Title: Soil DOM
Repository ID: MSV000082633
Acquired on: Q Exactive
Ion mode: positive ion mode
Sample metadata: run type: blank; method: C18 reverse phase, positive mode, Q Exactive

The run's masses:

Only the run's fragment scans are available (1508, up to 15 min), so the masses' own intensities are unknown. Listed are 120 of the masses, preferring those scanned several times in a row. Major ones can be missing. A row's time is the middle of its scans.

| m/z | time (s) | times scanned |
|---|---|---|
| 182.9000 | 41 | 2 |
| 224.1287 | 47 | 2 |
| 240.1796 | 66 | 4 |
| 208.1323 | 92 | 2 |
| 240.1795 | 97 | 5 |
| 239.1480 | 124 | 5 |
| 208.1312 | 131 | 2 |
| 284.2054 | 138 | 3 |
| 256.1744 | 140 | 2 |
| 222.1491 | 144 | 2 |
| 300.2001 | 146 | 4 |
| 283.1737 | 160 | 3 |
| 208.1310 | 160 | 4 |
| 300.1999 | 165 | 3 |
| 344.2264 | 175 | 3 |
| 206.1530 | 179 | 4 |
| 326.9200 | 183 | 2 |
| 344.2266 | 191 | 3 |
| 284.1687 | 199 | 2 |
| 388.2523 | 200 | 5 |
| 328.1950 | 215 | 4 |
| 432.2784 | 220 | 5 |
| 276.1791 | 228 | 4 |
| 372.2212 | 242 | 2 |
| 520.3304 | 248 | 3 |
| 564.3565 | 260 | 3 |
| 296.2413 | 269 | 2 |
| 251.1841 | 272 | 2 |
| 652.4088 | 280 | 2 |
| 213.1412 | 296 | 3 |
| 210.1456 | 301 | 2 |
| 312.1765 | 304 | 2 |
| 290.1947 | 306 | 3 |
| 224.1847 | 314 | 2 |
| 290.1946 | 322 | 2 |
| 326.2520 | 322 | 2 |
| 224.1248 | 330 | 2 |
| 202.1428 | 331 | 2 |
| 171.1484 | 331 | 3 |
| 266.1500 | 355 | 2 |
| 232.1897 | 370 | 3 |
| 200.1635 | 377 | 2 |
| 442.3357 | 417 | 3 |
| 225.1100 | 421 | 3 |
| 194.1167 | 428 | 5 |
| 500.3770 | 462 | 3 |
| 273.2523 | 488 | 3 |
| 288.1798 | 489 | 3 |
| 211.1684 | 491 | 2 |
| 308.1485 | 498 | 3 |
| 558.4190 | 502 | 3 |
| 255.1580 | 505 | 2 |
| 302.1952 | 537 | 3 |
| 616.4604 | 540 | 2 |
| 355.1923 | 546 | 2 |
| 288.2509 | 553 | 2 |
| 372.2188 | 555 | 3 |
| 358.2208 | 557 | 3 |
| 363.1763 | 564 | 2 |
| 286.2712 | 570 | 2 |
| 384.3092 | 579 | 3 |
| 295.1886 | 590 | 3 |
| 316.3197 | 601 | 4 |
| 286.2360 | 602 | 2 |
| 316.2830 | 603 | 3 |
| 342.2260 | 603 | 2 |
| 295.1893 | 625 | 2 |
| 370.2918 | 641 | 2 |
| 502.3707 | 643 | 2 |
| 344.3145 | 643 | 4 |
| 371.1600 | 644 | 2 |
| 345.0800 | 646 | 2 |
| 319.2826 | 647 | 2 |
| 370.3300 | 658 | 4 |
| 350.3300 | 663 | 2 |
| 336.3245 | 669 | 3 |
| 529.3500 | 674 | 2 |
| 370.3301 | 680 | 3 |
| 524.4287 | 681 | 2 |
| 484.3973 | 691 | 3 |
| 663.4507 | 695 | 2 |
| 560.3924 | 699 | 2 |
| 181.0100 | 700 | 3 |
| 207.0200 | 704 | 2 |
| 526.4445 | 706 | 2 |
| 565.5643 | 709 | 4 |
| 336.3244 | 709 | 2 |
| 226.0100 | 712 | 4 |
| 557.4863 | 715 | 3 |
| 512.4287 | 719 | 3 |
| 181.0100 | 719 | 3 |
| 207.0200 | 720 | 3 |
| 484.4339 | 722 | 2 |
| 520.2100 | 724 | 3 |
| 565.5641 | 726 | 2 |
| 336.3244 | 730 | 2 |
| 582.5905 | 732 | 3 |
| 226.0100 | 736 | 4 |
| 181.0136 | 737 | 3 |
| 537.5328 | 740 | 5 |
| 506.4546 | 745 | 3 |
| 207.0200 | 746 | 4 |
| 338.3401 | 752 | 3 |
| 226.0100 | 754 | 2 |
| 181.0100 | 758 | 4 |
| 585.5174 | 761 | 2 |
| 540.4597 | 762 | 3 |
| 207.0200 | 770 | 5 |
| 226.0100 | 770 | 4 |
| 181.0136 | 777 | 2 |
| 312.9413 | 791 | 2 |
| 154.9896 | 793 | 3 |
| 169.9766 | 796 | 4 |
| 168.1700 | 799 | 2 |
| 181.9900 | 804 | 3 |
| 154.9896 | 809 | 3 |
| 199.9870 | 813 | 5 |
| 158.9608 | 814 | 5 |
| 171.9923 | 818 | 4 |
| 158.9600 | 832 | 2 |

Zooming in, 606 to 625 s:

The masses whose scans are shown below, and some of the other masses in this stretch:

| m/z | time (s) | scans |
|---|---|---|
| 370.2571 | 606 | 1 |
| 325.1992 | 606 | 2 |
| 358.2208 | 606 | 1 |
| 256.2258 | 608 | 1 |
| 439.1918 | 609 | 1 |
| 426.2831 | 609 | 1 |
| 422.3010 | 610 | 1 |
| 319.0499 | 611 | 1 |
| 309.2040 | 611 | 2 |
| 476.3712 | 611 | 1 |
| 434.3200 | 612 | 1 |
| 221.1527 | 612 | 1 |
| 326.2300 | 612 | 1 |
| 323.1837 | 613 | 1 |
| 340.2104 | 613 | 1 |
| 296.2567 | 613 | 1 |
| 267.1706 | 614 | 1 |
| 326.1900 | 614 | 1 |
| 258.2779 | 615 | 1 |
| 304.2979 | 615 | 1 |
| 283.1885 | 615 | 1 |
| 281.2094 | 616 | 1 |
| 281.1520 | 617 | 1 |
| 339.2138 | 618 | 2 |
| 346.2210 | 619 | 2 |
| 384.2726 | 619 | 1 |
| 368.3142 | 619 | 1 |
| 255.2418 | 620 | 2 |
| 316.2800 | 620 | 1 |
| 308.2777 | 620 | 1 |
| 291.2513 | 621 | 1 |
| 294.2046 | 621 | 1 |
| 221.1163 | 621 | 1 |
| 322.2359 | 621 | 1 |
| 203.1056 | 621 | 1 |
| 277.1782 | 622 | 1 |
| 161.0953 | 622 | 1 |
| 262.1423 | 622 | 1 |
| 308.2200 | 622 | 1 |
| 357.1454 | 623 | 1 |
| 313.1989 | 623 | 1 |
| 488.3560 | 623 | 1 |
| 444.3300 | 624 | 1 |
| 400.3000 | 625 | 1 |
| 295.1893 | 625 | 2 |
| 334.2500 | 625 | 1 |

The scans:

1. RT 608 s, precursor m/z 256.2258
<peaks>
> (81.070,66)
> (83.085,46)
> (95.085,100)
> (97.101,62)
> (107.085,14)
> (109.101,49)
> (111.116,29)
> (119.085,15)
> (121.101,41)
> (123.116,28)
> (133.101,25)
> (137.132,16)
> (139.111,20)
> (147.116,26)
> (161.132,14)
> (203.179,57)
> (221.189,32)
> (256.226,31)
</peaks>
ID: Composition C15H30NO2+; not identified further. Confidence 0.99.
Peaks:
- 81.070: C6H9+
- 83.085: C6H11+
- 95.085: C7H11+
- 97.101: C7H13+
- 107.085: C8H11+
- 109.101: C8H13+
- 111.116: C8H15+
- 119.085: C9H11+
- 121.101: C9H13+
- 123.116: C9H15+
- 133.101: C10H13+
- 137.132: C10H17+
- 139.111: C9H15O+
- 161.132: C12H17+
- 203.179: C15H23+ loss of 2 H2O + NH3
- 221.189: C15H25O+ loss of H2O + NH3
- 256.226: C15H30NO2+ (precursor)

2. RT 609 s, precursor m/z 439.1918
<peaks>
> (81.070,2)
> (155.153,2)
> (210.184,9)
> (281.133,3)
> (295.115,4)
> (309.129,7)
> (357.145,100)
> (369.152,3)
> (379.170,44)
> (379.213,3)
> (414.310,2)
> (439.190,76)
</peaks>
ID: Likely formula C20H32O9 ([M+Na]+, ion C20H32NaO9+).

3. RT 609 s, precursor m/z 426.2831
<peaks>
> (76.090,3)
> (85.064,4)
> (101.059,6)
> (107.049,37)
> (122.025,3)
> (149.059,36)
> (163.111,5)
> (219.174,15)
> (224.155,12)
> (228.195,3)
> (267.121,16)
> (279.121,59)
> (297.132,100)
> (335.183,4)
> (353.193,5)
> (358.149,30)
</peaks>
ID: Likely formula C23H36O6 ([M+NH4]+, ion C23H40NO6+). Confidence 0.85.
Peaks:
- 101.059: C5H9O2+
- 107.049: C7H7O+
- 149.059: C9H9O2+
- 163.111: C11H15O+
- 219.174: C15H23O+
- 224.155: C17H20+•
- 267.121: C14H19O5+
- 297.132: C15H21O6+
Possible structures for C23H36O6 [M+NH4]+ (probability):
- CC(C)(C)c1cc(CCC(=O)OCC2(CO)COCOC2)cc(C(C)(C)C)c1O (in silico): 13%
- none of these: 87%

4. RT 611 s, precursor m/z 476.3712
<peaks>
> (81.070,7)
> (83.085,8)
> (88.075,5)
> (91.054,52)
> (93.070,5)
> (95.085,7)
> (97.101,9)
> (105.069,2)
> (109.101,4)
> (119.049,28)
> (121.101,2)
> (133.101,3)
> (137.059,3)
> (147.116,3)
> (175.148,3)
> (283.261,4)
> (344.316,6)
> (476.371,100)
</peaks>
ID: Best ion formula, uncertain: C29H50NO4+. Confidence 0.89.
Peaks:
- 81.070: C6H9+
- 83.085: C6H11+
- 88.075: C4H10NO+
- 91.054: C7H7+
- 93.070: C7H9+
- 95.085: C7H11+
- 97.101: C7H13+
- 105.069: C8H9+
- 109.101: C8H13+
- 119.049: C8H7O+
- 121.101: C9H13+
- 133.101: C10H13+
- 137.059: C8H9O2+
- 147.116: C11H15+
- 175.148: C13H19+
- 283.261: C18H35O2+
- 476.371: C29H50NO4+ (precursor)

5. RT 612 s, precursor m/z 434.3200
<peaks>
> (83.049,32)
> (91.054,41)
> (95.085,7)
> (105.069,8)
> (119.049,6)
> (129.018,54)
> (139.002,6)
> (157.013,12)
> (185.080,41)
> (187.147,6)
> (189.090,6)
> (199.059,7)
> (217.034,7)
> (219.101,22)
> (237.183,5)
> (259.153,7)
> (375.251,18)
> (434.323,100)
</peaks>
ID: Fragments with one fitting formula: 157.013 C6H5O5+, 129.018 C5H5O4+, 105.069 C8H9+, 95.085 C7H11+, 91.054 C7H7+, 83.049 C5H7O+. Possible markers: 91.054 (benzyl or tropylium). No confident formula. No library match.

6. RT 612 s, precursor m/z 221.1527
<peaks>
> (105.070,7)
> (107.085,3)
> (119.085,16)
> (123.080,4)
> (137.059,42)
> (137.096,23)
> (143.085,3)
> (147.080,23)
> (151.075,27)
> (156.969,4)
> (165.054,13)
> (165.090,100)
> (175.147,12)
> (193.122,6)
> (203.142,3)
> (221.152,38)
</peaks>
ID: Composition C14H21O2+; not identified further. Confidence 1.00.
Peaks:
- 105.070: C8H9+
- 119.085: C9H11+
- 137.059: C8H9O2+ loss of C6H12
- 137.096: C9H13O+ loss of C5H8O
- 147.080: C10H11O+ loss of C4H10O
- 151.075: C9H11O2+ loss of C5H10
- 165.090: C10H13O2+ loss of C4H8
- 175.147: C13H19+ loss of CH2O2
- 193.122: C12H17O2+ loss of C2H4
- 221.152: C14H21O2+ (precursor)

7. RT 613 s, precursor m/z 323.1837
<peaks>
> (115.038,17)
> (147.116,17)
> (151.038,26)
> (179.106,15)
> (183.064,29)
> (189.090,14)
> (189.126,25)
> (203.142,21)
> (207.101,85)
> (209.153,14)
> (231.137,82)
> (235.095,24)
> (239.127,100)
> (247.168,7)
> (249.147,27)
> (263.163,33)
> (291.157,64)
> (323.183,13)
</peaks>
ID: Likely formula C18H26O5 ([M+H]+, ion C18H27O5+). Confidence 0.87.
Peaks:
- 115.038: C5H7O3+
- 147.116: C11H15+
- 151.038: C8H7O3+
- 179.106: C11H15O2+
- 183.064: C9H11O4+
- 189.090: C12H13O2+
- 189.126: C13H17O+
- 203.142: C14H19O+
- 207.101: C12H15O3+
- 209.153: C13H21O2+
- 231.137: C15H19O2+ loss of C3H8O3
- 235.095: C13H15O4+ loss of C5H12O
- 239.127: C13H19O4+ loss of C5H8O
- 247.168: C16H23O2+ loss of C2H4O3
- 249.147: C15H21O3+ loss of C3H6O2
- 263.163: C16H23O3+ loss of C2H4O2
- 291.157: C17H23O4+ loss of CH4O
- 323.183: C18H27O5+ (precursor)

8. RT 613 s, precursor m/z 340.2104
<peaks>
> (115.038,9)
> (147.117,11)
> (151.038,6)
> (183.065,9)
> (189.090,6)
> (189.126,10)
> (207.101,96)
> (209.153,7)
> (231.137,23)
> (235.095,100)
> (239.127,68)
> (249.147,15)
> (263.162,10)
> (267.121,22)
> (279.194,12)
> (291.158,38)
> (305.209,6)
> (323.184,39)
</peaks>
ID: Comes out with scan 7, and together they fit one molecule, C18H26O5, as [M+H]+ there and [M+NH4]+ here. So this ion is probably C18H30NO5+.
Peaks:
- 115.038: C5H7O3+
- 147.117: C11H15+
- 151.038: C8H7O3+
- 183.065: C9H11O4+
- 189.126: C13H17O+
- 207.101: C12H15O3+
- 209.153: C13H21O2+
- 231.137: C15H19O2+
- 239.127: C13H19O4+
- 249.147: C15H21O3+ loss of C3H9NO2
- 267.121: C14H19O5+ loss of C4H11N
- 279.194: C17H27O3+ loss of CH3NO2
- 291.158: C17H23O4+
- 323.184: C18H27O5+ loss of NH3

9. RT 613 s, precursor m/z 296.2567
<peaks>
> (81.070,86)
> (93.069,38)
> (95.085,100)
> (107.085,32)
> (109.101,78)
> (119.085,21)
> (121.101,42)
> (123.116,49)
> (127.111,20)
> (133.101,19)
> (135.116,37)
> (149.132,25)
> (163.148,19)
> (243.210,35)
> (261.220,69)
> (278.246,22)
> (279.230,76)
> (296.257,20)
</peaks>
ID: Composition C18H34NO2+; not identified further. Confidence 1.00.
Peaks:
- 81.070: C6H9+
- 93.069: C7H9+
- 95.085: C7H11+
- 107.085: C8H11+
- 109.101: C8H13+
- 119.085: C9H11+
- 121.101: C9H13+
- 123.116: C9H15+
- 127.111: C8H15O+
- 133.101: C10H13+
- 135.116: C10H15+
- 149.132: C11H17+
- 163.148: C12H19+
- 243.210: C18H27+ loss of 2 H2O + NH3
- 261.220: C18H29O+ loss of H2O + NH3
- 278.246: C18H32NO+ loss of H2O
- 279.230: C18H31O2+ loss of NH3
- 296.257: C18H34NO2+ (precursor)

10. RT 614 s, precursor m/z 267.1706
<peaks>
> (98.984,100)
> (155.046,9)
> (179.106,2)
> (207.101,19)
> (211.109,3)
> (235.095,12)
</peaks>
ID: Tentatively Tributyl phosphate, CCCCOP(=O)(OCCCC)OCCCC (C12H27O4P, [M+H]+). Confidence 0.63. Class: Organic phosphoric acids and derivatives.
Peaks:
- 98.984: H4O4P+
- 155.046: C4H12O4P+
Possible structures for C12H27O4P [M+H]+ (probability):
- Tributyl phosphate, CCCCOP(=O)(OCCCC)OCCCC: 63%
- Triisobutyl phosphate, CC(C)COP(=O)(OCC(C)C)OCC(C)C: 8%
- none of these: 29%

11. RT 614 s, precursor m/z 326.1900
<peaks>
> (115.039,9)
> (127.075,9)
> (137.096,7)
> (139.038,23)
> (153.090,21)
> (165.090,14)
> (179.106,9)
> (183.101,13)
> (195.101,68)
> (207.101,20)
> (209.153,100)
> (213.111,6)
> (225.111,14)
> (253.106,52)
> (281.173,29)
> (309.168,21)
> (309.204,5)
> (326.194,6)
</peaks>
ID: Fragments with one fitting formula: 165.090 C10H13O2+, 153.090 C9H13O2+, 137.096 C9H13O+, 127.075 C7H11O2+, 115.039 C5H7O3+. No confident formula. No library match.

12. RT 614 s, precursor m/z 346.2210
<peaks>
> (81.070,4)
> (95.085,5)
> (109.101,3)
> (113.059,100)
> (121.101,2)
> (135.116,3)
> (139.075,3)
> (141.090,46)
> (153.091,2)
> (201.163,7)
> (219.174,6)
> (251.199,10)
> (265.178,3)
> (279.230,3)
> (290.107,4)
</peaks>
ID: Best ion formula, uncertain: C17H32NO6+. Confidence 0.75.
Peaks:
- 95.085: C7H11+
- 113.059: C6H9O2+
- 141.090: C8H13O2+
- 201.163: C15H21+
- 219.174: C15H23O+
- 251.199: C16H27O2+ loss of CH5NO4

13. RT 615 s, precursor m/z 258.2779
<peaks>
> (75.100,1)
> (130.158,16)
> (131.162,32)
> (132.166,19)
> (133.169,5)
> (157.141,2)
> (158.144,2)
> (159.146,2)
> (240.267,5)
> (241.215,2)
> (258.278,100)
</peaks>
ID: Neutral losses: H2O to 240.267. Fragments with one fitting formula: 130.158 C8H20N+. No confident formula. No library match.

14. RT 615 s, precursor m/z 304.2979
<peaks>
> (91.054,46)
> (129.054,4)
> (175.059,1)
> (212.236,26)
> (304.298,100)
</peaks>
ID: Composition C21H38N+; not identified further. Confidence 0.94. Class: Benzene and substituted derivatives.
Peaks:
- 91.054: C7H7+
- 212.236: C14H30N+ loss of C7H8
- 304.298: C21H38N+ (precursor)

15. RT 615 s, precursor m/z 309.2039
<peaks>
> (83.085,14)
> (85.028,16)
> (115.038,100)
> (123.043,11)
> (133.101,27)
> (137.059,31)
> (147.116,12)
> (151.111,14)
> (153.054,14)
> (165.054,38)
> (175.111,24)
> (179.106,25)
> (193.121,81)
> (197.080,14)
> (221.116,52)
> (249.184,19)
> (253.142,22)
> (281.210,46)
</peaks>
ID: Composition C18H29O4+; not identified further. Confidence 1.00.
Peaks:
- 83.085: C6H11+
- 85.028: C4H5O2+
- 115.038: C5H7O3+
- 123.043: C7H7O2+
- 133.101: C10H13+
- 137.059: C8H9O2+
- 147.116: C11H15+
- 151.111: C10H15O+
- 153.054: C8H9O3+
- 165.054: C9H9O3+
- 175.111: C12H15O+
- 179.106: C11H15O2+
- 193.121: C12H17O2+
- 197.080: C10H13O4+
- 221.116: C13H17O3+ loss of C5H12O
- 249.184: C16H25O2+ loss of C2H4O2
- 253.142: C14H21O4+ loss of C4H8
- 281.210: C17H29O3+ loss of CO

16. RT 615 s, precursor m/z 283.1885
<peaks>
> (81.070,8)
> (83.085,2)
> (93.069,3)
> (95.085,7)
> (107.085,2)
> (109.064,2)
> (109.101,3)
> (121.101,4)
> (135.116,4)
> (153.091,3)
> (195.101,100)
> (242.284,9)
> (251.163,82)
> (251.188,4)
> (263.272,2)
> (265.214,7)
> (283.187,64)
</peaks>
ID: Neutral losses: CH4O to 251.163. Fragments with one fitting formula: 95.085 C7H11+, 81.070 C6H9+. Formula candidates: C16H27O4+, score 0.40. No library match.

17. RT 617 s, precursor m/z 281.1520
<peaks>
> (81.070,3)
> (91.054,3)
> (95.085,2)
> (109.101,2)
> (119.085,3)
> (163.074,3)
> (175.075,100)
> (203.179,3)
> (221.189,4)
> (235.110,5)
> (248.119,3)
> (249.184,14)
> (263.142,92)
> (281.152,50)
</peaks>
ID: Likely formula C19H20O2 ([M+H]+, ion C19H21O2+). Confidence 0.83.
Peaks:
- 175.075: C11H11O2+
- 235.110: C17H15O+ loss of C2H6O
- 263.142: C19H19O+ loss of H2O
- 281.152: C19H21O2+ (precursor)

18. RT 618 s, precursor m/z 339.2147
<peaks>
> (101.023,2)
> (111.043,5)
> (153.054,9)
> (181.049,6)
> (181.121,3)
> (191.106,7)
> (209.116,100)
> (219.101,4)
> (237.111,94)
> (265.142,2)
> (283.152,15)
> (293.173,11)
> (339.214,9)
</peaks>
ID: Likely formula C19H30O5 ([M+H]+, ion C19H31O5+). Confidence 0.96. Class: Carboxylic acids and derivatives.
Peaks:
- 111.043: C6H7O2+
- 153.054: C8H9O3+
- 181.049: C9H9O4+
- 191.106: C12H15O2+
- 209.116: C12H17O3+
- 237.111: C13H17O4+
- 283.152: C15H23O5+ loss of C4H8
- 293.173: C17H25O4+ loss of C2H6O
- 339.214: C19H31O5+ (precursor)

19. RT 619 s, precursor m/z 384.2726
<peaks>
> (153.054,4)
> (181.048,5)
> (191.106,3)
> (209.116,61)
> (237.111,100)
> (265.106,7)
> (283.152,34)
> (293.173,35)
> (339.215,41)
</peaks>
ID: Best ion formula, uncertain: C21H38NO5+. This ion alone may not settle the call. Confidence 0.52.
Peaks:
- 181.048: C9H9O4+
- 209.116: C12H17O3+
- 283.152: C15H23O5+
- 339.215: C19H31O5+ loss of C2H7N

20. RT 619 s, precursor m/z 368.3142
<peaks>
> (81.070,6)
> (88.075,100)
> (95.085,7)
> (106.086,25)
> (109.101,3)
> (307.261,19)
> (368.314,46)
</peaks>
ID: Tentatively the lipid FA 18:2 amide of diethanolamine (C22H41NO3, [M+H]+). Confidence 0.68.
Peaks:
- 81.070: C6H9+
- 88.075: C4H10NO+
- 95.085: C7H11+
- 106.086: C4H12NO2+
- 307.261: C20H35O2+ loss of C2H7NO
- 368.314: C22H42NO3+ (precursor)

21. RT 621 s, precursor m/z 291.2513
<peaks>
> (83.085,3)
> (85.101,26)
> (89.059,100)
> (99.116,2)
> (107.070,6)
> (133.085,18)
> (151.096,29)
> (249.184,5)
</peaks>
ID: Tentatively 2-[2-(2-decoxyethoxy)ethoxy]ethanol, CCCCCCCCCCOCCOCCOCCO or a related isomer (C16H34O4, [M+H]+). Confidence 0.53.
Peaks:
- 85.101: C6H13+
- 107.070: C4H11O3+
- 151.096: C6H15O4+

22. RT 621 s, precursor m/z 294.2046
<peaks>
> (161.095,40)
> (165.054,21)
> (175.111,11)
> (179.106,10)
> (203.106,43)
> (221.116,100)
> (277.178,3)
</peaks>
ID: Composition C17H28NO3+; not identified further. Confidence 1.00. Class: Benzene and substituted derivatives.
Peaks:
- 161.095: C11H13O+
- 165.054: C9H9O3+
- 175.111: C12H15O+
- 179.106: C11H15O2+
- 221.116: C13H17O3+ loss of C4H11N

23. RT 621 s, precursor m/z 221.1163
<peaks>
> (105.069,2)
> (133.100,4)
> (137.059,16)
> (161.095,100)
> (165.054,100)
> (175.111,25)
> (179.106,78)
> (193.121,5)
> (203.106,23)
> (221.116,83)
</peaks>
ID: Composition C13H17O3+; not identified further. Confidence 1.00.
Peaks:
- 137.059: C8H9O2+ loss of C5H8O
- 161.095: C11H13O+ loss of C2H4O2
- 165.054: C9H9O3+ loss of C4H8
- 175.111: C12H15O+ loss of CH2O2
- 179.106: C11H15O2+ loss of C2H2O
- 193.121: C12H17O2+ loss of CO
- 203.106: C13H15O2+ loss of H2O
- 221.116: C13H17O3+ (precursor)

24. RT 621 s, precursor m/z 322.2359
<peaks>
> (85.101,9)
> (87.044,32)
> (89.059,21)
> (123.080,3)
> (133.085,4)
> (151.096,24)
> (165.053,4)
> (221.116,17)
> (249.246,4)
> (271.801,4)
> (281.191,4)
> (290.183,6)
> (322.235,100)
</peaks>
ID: Composition C19H32NO3+; not identified further. Confidence 0.98.
Peaks:
- 85.101: C6H13+
- 87.044: C4H7O2+
- 123.080: C8H11O+
- 165.053: C9H9O3+
- 221.116: C13H17O3+
- 322.235: C19H32NO3+ (precursor)

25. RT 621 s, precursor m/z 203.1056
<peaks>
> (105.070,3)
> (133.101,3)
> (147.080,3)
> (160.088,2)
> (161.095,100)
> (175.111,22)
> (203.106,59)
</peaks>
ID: Composition C13H15O2+; not identified further. Confidence 1.00.
Peaks:
- 161.095: C11H13O+ loss of C2H2O
- 175.111: C12H15O+ loss of CO
- 203.106: C13H15O2+ (precursor)

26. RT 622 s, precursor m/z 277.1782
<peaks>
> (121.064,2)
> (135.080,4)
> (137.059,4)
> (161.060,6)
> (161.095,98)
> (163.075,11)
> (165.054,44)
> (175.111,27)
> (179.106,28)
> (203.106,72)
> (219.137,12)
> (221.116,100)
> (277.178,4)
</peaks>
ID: Composition C17H25O3+; not identified further. Confidence 1.00.
Peaks:
- 137.059: C8H9O2+
- 161.060: C10H9O2+
- 161.095: C11H13O+
- 163.075: C10H11O2+
- 165.054: C9H9O3+
- 175.111: C12H15O+
- 179.106: C11H15O2+ loss of C6H10O
- 203.106: C13H15O2+ loss of C4H10O
- 219.137: C14H19O2+ loss of C3H6O
- 221.116: C13H17O3+ loss of C4H8
- 277.178: C17H25O3+ (precursor)
Possible structures for C17H24O3 [M+H]+ (probability):
- CC(C)(C)C1=CC(=CC(=O)CO)C=C(C(C)(C)C)C1=O: 10%
- none of these: 90%

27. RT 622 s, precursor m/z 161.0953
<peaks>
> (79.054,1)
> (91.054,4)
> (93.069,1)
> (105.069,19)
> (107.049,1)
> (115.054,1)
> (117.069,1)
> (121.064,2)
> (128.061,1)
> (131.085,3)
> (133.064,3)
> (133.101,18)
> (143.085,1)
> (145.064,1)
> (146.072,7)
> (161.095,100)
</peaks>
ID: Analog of 4-Phenyl-3-buten-2-one (CC(=O)C=Cc1ccccc1); mass difference +14.0157, +CH2. Formula C11H12O, [M+H]+. Suggests one more CH2 (methylated form or homolog). The link is tentative.
Peaks:
- 79.054: C6H7+ loss of C5H6O
- 91.054: C7H7+ loss of C4H6O
- 93.069: C7H9+ loss of C4H4O
- 105.069: C8H9+ loss of C3H4O
- 107.049: C7H7O+ loss of C4H6
- 115.054: C9H7+ loss of C2H6O
- 117.069: C9H9+ loss of C2H4O
- 121.064: C8H9O+ loss of C3H4
- 131.085: C10H11+ loss of CH2O
- 133.101: C10H13+ loss of CO
- 143.085: C11H11+ loss of H2O
- 145.064: C10H9O+ loss of CH4
- 146.072: C10H10O+•
- 161.095: C11H13O+ (precursor)

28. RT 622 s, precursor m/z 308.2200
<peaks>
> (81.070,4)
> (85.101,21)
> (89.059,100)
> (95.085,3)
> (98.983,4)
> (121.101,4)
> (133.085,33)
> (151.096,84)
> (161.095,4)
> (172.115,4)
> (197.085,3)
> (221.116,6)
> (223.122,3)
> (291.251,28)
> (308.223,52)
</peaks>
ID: Fragments with one fitting formula: 133.085 C6H13O3+, 89.059 C4H9O2+, 85.101 C6H13+. Possible markers: 133.085 (polyethylene glycol unit), 89.059 (polyethylene glycol unit). No confident formula. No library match.

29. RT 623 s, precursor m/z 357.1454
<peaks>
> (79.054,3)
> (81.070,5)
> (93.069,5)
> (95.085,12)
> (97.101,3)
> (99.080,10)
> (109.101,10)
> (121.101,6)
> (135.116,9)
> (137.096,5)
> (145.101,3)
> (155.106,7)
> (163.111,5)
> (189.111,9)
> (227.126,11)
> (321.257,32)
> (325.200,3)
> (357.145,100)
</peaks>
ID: Fragments with one fitting formula: 163.111 C11H15O+, 155.106 C9H15O2+, 145.101 C11H13+, 137.096 C9H13O+, 135.116 C10H15+, 121.101 C9H13+, 109.101 C8H13+, 99.080 C6H11O+, 97.101 C7H13+, 95.085 C7H11+, 93.069 C7H9+, 81.070 C6H9+, 79.054 C6H7+. No confident formula. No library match.

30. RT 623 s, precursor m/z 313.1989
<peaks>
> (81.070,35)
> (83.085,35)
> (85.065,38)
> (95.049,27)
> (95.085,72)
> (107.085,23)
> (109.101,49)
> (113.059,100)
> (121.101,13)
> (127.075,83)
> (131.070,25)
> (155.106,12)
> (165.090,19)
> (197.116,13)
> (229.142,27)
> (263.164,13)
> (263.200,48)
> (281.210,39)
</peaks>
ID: Best ion formula, uncertain: C17H29O5+. This ion alone may not settle the call. Confidence 0.78.
Peaks:
- 81.070: C6H9+
- 83.085: C6H11+
- 85.065: C5H9O+
- 95.049: C6H7O+
- 95.085: C7H11+
- 107.085: C8H11+
- 109.101: C8H13+
- 113.059: C6H9O2+
- 121.101: C9H13+
- 127.075: C7H11O2+
- 131.070: C6H11O3+
- 155.106: C9H15O2+
- 165.090: C10H13O2+
- 197.116: C11H17O3+
- 229.142: C12H21O4+ loss of C5H8O
- 263.164: C16H23O3+

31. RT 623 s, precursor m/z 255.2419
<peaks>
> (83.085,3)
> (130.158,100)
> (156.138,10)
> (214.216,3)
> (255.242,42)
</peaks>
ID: Likely formula C15H30N2O ([M+H]+, ion C15H31N2O+). Confidence 0.99.
Peaks:
- 130.158: C8H20N+
- 156.138: C9H18NO+ loss of C6H13N
- 255.242: C15H31N2O+ (precursor)
Possible structures for C15H30N2O [M+H]+ (probability):
- 1,1-dibutyl-3-cyclohexylurea, CCCCN(CCCC)C(=O)NC1CCCCC1: 25%
- 3-cyclohexyl-1,1-bis(2-methylpropyl)urea, CC(C)CN(CC(C)C)C(=O)NC1CCCCC1: 17%
- none of these: 58%

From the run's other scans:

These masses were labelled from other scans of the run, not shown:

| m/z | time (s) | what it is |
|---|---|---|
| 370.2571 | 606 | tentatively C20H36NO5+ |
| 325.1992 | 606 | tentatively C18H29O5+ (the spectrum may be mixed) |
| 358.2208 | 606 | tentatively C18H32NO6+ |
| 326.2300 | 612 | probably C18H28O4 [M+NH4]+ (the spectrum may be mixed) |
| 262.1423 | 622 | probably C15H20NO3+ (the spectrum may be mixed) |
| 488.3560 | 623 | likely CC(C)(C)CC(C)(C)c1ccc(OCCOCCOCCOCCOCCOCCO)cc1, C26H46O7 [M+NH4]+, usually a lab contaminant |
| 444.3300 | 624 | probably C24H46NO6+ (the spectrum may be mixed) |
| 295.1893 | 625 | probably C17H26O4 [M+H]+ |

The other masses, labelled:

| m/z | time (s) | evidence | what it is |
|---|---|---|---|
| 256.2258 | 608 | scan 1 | C15H30NO2+ |
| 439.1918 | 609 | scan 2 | probably C20H32O9 [M+Na]+ |
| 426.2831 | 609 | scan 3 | probably C23H36O6 [M+NH4]+ |
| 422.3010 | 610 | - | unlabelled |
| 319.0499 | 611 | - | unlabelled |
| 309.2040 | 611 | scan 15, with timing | probably [M+H]+ of the molecule that gives 326.2300 (C18H28O4) |
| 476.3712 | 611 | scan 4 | tentatively C29H50NO4+ |
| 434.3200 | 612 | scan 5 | unlabelled |
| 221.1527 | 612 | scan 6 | C14H21O2+ |
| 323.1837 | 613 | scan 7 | probably C18H26O5 [M+H]+ |
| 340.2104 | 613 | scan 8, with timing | probably [M+NH4]+ of the molecule that gives 323.1837 (C18H26O5) |
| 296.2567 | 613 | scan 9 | C18H34NO2+ |
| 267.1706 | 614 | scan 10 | tentatively Tributyl phosphate, C12H27O4P [M+H]+, usually a lab contaminant |
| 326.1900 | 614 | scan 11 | unlabelled |
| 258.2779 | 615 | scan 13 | unlabelled |
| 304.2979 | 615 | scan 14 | C21H38N+ |
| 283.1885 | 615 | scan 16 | unlabelled |
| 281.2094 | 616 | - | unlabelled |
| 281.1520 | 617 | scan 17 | probably C19H20O2 [M+H]+ |
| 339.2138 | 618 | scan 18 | probably C19H30O5 [M+H]+ |
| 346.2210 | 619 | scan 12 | tentatively C17H32NO6+ |
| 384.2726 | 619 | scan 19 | tentatively C21H38NO5+ |
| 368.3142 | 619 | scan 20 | tentatively FA 18:2 amide of diethanolamine, C22H41NO3 [M+H]+, usually a lab contaminant |
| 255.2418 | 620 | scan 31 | probably C15H30N2O [M+H]+ |
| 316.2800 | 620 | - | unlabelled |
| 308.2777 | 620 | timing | probably [M+NH4]+ of the molecule that gives 291.2513 (tentatively 2-[2-(2-decoxyethoxy)ethoxy]ethanol or an isomer), usually a lab contaminant |
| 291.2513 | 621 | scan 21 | tentatively 2-[2-(2-decoxyethoxy)ethoxy]ethanol or an isomer, C16H34O4 [M+H]+, usually a lab contaminant |
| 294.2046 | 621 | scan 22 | C17H28NO3+ |
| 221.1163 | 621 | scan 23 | C13H17O3+ |
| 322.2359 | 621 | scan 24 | C19H32NO3+ |
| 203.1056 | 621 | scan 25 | C13H15O2+ |
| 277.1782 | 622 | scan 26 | C17H25O3+ |
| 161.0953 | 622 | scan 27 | probably C11H12O [M+H]+ |
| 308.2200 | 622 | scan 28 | unlabelled |
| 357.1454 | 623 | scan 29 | unlabelled |
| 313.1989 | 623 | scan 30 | tentatively C17H29O5+ |
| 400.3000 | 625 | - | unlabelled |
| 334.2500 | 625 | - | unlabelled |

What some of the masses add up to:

- At 612 s, 2 masses probably come from one molecule, C18H28O4: 326.2300 [M+NH4]+ and 309.2040 [M+H]+.
- At 613 s, 2 masses probably come from one molecule, C18H26O5: 323.1837 [M+H]+ and 340.2104 [M+NH4]+.
- At 621 s, 2 masses probably come from one molecule, tentatively 2-[2-(2-decoxyethoxy)ethoxy]ethanol or an isomer (C16H34O4), usually a lab contaminant: 291.2513 [M+H]+ and 308.2777 [M+NH4]+.